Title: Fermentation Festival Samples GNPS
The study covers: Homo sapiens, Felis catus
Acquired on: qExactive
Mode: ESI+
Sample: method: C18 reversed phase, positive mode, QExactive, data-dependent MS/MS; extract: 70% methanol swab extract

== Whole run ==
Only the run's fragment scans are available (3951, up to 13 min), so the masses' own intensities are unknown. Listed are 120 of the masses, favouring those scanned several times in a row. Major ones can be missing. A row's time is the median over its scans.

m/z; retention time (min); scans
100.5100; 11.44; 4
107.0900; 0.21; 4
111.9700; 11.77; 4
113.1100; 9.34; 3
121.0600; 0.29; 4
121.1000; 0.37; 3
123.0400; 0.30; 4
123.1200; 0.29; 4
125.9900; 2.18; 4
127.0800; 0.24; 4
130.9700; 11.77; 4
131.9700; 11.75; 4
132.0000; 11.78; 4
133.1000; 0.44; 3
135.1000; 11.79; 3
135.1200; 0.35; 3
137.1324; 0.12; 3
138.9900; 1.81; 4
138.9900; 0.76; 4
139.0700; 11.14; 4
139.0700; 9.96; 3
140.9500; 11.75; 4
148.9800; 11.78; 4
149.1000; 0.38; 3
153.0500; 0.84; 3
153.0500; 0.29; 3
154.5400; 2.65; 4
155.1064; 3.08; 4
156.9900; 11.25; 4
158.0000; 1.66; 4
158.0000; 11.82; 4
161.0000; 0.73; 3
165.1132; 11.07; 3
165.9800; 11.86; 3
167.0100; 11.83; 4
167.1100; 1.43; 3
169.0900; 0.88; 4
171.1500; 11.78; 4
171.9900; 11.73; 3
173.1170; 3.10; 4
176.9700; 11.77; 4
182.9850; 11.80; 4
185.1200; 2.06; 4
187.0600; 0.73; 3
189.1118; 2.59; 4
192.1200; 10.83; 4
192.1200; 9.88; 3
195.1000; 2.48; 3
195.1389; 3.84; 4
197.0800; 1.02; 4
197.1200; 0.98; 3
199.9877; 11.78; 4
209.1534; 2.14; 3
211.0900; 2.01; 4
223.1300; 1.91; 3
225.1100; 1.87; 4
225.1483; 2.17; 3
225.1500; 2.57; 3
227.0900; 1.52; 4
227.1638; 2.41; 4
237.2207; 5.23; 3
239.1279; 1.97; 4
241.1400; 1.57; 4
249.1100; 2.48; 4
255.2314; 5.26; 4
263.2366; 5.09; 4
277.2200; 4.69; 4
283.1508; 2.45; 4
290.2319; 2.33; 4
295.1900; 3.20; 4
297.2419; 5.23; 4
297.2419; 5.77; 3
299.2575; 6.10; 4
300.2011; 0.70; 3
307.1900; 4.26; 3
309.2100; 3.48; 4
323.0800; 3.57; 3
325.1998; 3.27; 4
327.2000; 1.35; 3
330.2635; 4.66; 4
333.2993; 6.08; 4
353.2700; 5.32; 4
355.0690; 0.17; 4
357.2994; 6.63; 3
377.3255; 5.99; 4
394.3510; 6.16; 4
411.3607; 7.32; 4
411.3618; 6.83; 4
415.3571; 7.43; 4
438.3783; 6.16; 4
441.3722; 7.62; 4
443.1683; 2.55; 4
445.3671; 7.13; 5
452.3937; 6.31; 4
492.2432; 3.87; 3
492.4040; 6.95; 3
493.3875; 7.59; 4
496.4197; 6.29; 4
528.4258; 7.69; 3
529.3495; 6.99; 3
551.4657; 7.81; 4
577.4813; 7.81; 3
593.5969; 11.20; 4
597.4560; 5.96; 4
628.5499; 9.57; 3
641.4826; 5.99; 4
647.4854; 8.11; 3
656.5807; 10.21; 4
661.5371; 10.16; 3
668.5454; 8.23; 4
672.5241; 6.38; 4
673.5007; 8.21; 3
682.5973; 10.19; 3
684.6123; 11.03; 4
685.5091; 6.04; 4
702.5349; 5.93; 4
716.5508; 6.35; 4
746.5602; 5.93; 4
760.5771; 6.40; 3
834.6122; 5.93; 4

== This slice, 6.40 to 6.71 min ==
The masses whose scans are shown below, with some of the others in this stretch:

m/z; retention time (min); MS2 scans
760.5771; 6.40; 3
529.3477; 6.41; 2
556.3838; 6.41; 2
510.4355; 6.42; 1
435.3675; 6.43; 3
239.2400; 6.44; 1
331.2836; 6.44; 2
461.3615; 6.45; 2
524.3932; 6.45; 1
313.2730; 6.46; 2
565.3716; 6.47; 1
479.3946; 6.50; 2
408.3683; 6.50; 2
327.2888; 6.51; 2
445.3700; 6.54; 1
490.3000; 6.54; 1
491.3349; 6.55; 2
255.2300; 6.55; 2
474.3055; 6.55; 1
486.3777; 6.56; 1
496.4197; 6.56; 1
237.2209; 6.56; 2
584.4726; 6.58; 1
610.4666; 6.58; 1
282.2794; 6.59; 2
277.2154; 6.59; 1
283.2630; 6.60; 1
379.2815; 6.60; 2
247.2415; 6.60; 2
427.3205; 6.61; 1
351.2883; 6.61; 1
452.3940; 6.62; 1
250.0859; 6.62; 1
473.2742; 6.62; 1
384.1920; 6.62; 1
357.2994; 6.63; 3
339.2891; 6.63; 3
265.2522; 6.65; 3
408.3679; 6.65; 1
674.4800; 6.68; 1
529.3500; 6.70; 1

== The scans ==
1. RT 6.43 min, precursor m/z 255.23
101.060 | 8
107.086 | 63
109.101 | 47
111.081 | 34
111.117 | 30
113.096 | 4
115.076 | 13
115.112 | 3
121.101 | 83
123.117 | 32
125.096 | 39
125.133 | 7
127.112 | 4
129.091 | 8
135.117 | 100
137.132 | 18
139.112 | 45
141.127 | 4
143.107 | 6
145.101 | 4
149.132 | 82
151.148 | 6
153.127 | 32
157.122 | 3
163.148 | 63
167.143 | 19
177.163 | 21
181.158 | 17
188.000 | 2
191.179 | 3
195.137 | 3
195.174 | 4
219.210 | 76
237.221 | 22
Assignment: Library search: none. No confident formula. Fragments with one fitting formula: 167.143 C11H19O+, 153.127 C10H17O+, 151.148 C11H19+, 143.107 C8H15O2+, 139.112 C9H15O+, 137.132 C10H17+, 129.091 C7H13O2+, 125.133 C9H17+, 125.096 C8H13O+, 123.117 C9H15+.

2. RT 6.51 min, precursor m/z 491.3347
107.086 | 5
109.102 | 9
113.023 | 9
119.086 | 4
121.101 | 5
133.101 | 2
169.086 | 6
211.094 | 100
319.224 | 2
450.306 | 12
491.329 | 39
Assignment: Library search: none. No confident formula. Fragments with one fitting formula: 113.023 C5H5O3+, 109.102 C8H13+.

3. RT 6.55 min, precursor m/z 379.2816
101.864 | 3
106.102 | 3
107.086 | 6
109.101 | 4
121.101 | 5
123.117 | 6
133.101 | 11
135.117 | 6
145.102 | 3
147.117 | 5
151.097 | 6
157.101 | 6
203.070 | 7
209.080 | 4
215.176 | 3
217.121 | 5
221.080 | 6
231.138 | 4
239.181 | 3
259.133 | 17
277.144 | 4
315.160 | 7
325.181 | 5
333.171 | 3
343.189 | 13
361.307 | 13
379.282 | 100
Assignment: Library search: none. No confident formula. Fragments with one fitting formula: 157.101 C12H13+, 147.117 C11H15+, 135.117 C10H15+, 133.101 C10H13+, 123.117 C9H15+, 109.101 C8H13+, 107.086 C8H11+.

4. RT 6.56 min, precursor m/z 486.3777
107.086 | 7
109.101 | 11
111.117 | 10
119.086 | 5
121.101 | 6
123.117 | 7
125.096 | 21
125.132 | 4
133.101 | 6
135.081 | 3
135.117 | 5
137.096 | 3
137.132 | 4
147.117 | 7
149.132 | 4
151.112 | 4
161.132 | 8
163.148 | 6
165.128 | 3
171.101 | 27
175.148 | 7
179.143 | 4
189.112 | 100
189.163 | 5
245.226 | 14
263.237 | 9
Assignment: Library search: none. No confident formula. Fragments with one fitting formula: 171.101 C9H15O3+, 163.148 C12H19+, 161.132 C12H17+, 147.117 C11H15+, 135.117 C10H15+, 133.101 C10H13+, 125.096 C8H13O+, 123.117 C9H15+, 119.086 C9H11+, 111.117 C8H15+, 109.101 C8H13+, 107.086 C8H11+.

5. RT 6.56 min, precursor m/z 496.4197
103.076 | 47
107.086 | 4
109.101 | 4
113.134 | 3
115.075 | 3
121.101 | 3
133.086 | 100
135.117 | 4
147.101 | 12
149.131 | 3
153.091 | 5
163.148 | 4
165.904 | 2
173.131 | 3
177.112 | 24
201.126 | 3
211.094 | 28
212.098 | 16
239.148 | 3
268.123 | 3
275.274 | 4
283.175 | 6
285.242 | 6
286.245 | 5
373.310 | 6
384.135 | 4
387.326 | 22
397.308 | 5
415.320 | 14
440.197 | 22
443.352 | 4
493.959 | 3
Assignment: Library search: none. No confident formula. Fragments with one fitting formula: 147.101 C7H15O3+, 133.086 C6H13O3+, 103.076 C5H11O2+. Often a marker: 133.086 (polyethylene glycol unit); isomers are possible.

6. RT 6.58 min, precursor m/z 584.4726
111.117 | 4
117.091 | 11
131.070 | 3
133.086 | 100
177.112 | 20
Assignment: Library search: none. No confident formula. Fragments with one fitting formula: 133.086 C6H13O3+, 117.091 C6H13O2+. Often a marker: 133.086 (polyethylene glycol unit); isomers are possible.

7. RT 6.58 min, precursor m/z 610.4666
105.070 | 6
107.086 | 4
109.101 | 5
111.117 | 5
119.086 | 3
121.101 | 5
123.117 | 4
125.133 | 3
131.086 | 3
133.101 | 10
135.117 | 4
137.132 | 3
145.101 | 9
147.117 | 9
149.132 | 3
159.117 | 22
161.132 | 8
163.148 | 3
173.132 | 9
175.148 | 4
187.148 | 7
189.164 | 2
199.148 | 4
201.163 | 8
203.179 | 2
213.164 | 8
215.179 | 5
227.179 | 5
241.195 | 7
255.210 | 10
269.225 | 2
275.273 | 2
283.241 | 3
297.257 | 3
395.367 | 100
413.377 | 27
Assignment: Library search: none. No confident formula. Fragments with one fitting formula: 173.132 C13H17+, 161.132 C12H17+, 159.117 C12H15+, 147.117 C11H15+, 145.101 C11H13+, 133.101 C10H13+, 105.070 C8H9+.

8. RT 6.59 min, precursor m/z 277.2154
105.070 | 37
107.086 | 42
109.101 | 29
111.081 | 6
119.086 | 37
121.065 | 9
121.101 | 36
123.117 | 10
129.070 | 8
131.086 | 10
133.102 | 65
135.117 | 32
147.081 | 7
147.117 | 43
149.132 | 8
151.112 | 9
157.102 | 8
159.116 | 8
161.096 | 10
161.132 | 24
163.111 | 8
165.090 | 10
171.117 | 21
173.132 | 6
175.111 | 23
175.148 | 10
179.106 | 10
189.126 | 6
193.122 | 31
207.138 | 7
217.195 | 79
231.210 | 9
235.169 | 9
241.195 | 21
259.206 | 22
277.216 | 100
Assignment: [M+H]+ of C18H28O2. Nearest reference: FA 18:4; the fit is partial.
Peaks: 105.070 C8H9+ | 107.086 C8H11+ | 109.101 C8H13+ | 111.081 C7H11O+ | 119.086 C9H11+ | 123.117 C9H15+ | 133.102 C10H13+ | 135.117 C10H15+ | 147.117 C11H15+ | 149.132 C11H17+ | 151.112 C10H15O+ | 159.116 C12H15+ | 161.132 C12H17+ | 163.111 C11H15O+ | 173.132 C13H17+ | 175.111 C12H15O+ | 175.148 C13H19+ | 179.106 C11H15O2+ (loss of C7H14) | 193.122 C12H17O2+ (loss of C6H12) | 207.138 C13H19O2+ (loss of C5H10) | 217.195 C16H25+ (loss of C2H4O2) | 231.210 C17H27+ (loss of CH2O2) | 235.169 C15H23O2+ (loss of C3H6) | 241.195 C18H25+ (loss of 2 H2O) | 259.206 C18H27O+ (loss of H2O) | 277.216 C18H29O2+ precursor

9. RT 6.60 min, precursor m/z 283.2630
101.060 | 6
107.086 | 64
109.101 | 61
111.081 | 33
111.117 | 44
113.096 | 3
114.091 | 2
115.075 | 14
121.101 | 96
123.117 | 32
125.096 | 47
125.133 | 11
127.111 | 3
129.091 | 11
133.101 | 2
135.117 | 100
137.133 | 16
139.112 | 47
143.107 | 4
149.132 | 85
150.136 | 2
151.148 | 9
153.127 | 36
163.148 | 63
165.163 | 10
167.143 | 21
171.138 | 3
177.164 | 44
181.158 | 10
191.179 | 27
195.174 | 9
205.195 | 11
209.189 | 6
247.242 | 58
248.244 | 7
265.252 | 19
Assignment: C18H34O2, [M+H]+: FA 18:1 or an isomer (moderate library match). Double-bond position and branching are not determined.
Peaks: 107.086 C8H11+ | 109.101 C8H13+ | 111.081 C7H11O+ | 111.117 C8H15+ | 115.075 C6H11O2+ | 123.117 C9H15+ | 125.096 C8H13O+ | 125.133 C9H17+ | 129.091 C7H13O2+ | 135.117 C10H15+ | 137.133 C10H17+ | 139.112 C9H15O+ | 143.107 C8H15O2+ | 149.132 C11H17+ | 151.148 C11H19+ | 153.127 C10H17O+ | 165.163 C12H21+ | 167.143 C11H19O+ | 171.138 C10H19O2+ | 181.158 C12H21O+ | 195.174 C13H23O+ (loss of C5H12O) | 205.195 C15H25+ | 209.189 C14H25O+ (loss of C4H10O) | 247.242 C18H31+ (loss of 2 H2O) | 265.252 C18H33O+ (loss of H2O)

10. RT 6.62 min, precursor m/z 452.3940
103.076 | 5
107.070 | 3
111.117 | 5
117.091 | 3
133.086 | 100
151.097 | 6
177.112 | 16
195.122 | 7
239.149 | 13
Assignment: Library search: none. No confident formula. Fragments with one fitting formula: 151.097 C6H15O4+, 133.086 C6H13O3+, 103.076 C5H11O2+. Often a marker: 133.086 (polyethylene glycol unit); isomers are possible.

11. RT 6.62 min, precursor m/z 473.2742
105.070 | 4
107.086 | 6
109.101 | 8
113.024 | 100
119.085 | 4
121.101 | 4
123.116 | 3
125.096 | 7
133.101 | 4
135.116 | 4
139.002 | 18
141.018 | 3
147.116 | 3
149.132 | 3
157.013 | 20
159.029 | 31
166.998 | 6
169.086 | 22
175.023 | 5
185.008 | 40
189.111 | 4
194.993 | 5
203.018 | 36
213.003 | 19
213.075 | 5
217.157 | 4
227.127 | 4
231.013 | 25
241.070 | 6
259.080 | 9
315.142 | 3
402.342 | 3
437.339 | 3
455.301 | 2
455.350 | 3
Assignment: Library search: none. No confident formula. Fragments with one fitting formula: 125.096 C8H13O+, 113.024 C5H5O3+, 109.101 C8H13+, 107.086 C8H11+.

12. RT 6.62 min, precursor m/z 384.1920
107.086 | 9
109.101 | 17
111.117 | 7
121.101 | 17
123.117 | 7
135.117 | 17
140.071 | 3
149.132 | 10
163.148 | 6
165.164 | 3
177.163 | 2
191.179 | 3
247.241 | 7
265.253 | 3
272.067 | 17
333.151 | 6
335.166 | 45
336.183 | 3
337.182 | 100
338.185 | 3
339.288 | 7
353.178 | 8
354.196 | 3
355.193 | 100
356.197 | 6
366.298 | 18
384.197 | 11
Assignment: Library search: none. No confident formula. Fragments with one fitting formula: 163.148 C12H19+, 149.132 C11H17+, 135.117 C10H15+, 123.117 C9H15+, 111.117 C8H15+, 109.101 C8H13+, 107.086 C8H11+.

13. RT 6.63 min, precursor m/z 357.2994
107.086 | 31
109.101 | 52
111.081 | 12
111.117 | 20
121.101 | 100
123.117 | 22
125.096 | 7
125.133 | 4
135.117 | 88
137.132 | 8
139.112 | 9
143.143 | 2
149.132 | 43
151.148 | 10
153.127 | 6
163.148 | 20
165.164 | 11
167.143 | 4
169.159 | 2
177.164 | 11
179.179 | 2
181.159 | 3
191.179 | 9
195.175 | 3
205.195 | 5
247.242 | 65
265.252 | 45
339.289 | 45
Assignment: Tentative: MG 18:1 (C21H40O4, [M+H]+).
Peaks: 107.086 C8H11+ | 109.101 C8H13+ | 111.081 C7H11O+ | 111.117 C8H15+ | 123.117 C9H15+ | 125.096 C8H13O+ | 125.133 C9H17+ | 135.117 C10H15+ | 137.132 C10H17+ | 139.112 C9H15O+ | 143.143 C9H19O+ | 149.132 C11H17+ | 151.148 C11H19+ | 153.127 C10H17O+ | 163.148 C12H19+ | 165.164 C12H21+ | 167.143 C11H19O+ | 177.164 C13H21+ | 181.159 C12H21O+ | 191.179 C14H23+ | 195.175 C13H23O+ | 247.242 C18H31+ | 265.252 C18H33O+ (loss of C3H8O3) | 339.289 C21H39O3+ (loss of H2O)

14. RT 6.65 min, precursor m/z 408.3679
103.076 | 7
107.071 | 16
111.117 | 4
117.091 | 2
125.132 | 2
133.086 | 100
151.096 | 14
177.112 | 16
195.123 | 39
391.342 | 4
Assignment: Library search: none. No confident formula. Fragments with one fitting formula: 133.086 C6H13O3+, 107.071 C4H11O3+, 103.076 C5H11O2+. Often a marker: 133.086 (polyethylene glycol unit); isomers are possible.

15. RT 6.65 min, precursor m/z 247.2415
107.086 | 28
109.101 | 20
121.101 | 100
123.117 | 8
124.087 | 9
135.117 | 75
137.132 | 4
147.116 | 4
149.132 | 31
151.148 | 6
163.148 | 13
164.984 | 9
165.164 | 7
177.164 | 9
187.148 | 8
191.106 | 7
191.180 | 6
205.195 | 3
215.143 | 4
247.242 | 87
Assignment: Elutes with scan 9, and the two masses fit one molecule, C18H34O2, as [M+H]+ there and [M+H-2H2O]+ here. Without that clue: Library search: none. No confident formula. Fragments with one fitting formula: 165.164 C12H21+, 163.148 C12H19+, 151.148 C11H19+, 149.132 C11H17+, 135.117 C10H15+, 123.117 C9H15+, 109.101 C8H13+, 107.086 C8H11+.

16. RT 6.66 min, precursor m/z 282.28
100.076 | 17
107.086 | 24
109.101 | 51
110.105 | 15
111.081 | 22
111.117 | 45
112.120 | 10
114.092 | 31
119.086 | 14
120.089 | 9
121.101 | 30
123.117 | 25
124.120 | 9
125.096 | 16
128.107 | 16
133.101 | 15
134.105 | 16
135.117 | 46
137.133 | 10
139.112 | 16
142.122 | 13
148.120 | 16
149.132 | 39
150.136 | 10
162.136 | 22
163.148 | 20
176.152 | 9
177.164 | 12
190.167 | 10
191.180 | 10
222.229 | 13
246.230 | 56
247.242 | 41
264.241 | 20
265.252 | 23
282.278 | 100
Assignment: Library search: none. No confident formula. Fragments with one fitting formula: 142.122 C8H16NO+, 139.112 C9H15O+, 137.133 C10H17+, 128.107 C7H14NO+, 125.096 C8H13O+, 123.117 C9H15+, 114.092 C6H12NO+, 111.117 C8H15+, 111.081 C7H11O+, 109.101 C8H13+.

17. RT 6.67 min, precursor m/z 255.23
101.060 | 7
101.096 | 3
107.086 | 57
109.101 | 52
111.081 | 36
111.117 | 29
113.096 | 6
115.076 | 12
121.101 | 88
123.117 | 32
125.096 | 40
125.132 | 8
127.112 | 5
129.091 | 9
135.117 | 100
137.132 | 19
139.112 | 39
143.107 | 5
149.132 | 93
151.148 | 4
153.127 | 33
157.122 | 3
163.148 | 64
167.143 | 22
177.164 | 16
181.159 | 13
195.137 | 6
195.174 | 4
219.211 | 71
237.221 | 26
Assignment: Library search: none. No confident formula. Fragments with one fitting formula: 167.143 C11H19O+, 153.127 C10H17O+, 139.112 C9H15O+, 137.132 C10H17+, 129.091 C7H13O2+, 125.132 C9H17+, 125.096 C8H13O+, 113.096 C7H13O+.

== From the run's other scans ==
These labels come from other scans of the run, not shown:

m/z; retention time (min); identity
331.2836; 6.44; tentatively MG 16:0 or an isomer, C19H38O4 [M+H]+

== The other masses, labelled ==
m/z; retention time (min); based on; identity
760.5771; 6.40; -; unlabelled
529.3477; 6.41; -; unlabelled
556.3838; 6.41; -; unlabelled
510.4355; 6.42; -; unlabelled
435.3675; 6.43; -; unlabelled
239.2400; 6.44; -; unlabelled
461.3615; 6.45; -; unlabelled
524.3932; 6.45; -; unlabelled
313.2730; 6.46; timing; probably [M+H-H2O]+ of the molecule that gives 331.2836 (tentatively MG 16:0 or an isomer)
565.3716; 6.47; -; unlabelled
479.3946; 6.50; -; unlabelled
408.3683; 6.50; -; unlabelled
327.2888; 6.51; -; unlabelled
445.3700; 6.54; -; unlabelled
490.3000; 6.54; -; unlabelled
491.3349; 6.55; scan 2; unlabelled
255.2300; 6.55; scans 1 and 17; unlabelled
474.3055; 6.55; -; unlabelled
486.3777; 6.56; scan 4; unlabelled
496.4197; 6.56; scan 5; unlabelled
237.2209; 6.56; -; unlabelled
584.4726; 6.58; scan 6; unlabelled
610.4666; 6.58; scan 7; unlabelled
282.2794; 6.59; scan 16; unlabelled
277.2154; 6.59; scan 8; tentatively FA 18:4 or an isomer, C18H28O2 [M+H]+
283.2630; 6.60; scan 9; tentatively FA 18:1 or an isomer, C18H34O2 [M+H]+
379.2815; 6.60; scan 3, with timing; probably [M+Na]+ of the molecule that gives 357.2994 (tentatively MG 18:1 or an isomer)
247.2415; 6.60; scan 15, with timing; probably [M+H-2H2O]+ of the molecule that gives 283.2630 (tentatively FA 18:1 or an isomer)
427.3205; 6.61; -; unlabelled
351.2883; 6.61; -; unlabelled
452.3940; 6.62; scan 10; unlabelled
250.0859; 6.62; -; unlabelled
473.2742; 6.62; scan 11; unlabelled
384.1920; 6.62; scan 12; unlabelled
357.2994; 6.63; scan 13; tentatively MG 18:1 or an isomer, C21H40O4 [M+H]+
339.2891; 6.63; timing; probably [M+H-H2O]+ of the molecule that gives 357.2994 (tentatively MG 18:1 or an isomer)
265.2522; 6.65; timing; probably [M+H-H2O]+ of the molecule that gives 283.2630 (tentatively FA 18:1 or an isomer)
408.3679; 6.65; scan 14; unlabelled
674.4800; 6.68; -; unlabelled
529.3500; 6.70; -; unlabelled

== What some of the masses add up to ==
- At 6.44 min, 2 masses probably come from one molecule, tentatively MG 16:0 or an isomer (C19H38O4): 331.2836 [M+H]+ and 313.2730 [M+H-H2O]+.
- At 6.60 min, 3 masses probably come from one molecule, tentatively FA 18:1 or an isomer (C18H34O2): 283.2630 [M+H]+, 265.2522 [M+H-H2O]+ and 247.2415 [M+H-2H2O]+.
- At 6.63 min, 3 masses probably come from one molecule, tentatively MG 18:1 or an isomer (C21H40O4): 357.2994 [M+H]+, 379.2815 [M+Na]+ and 339.2891 [M+H-H2O]+.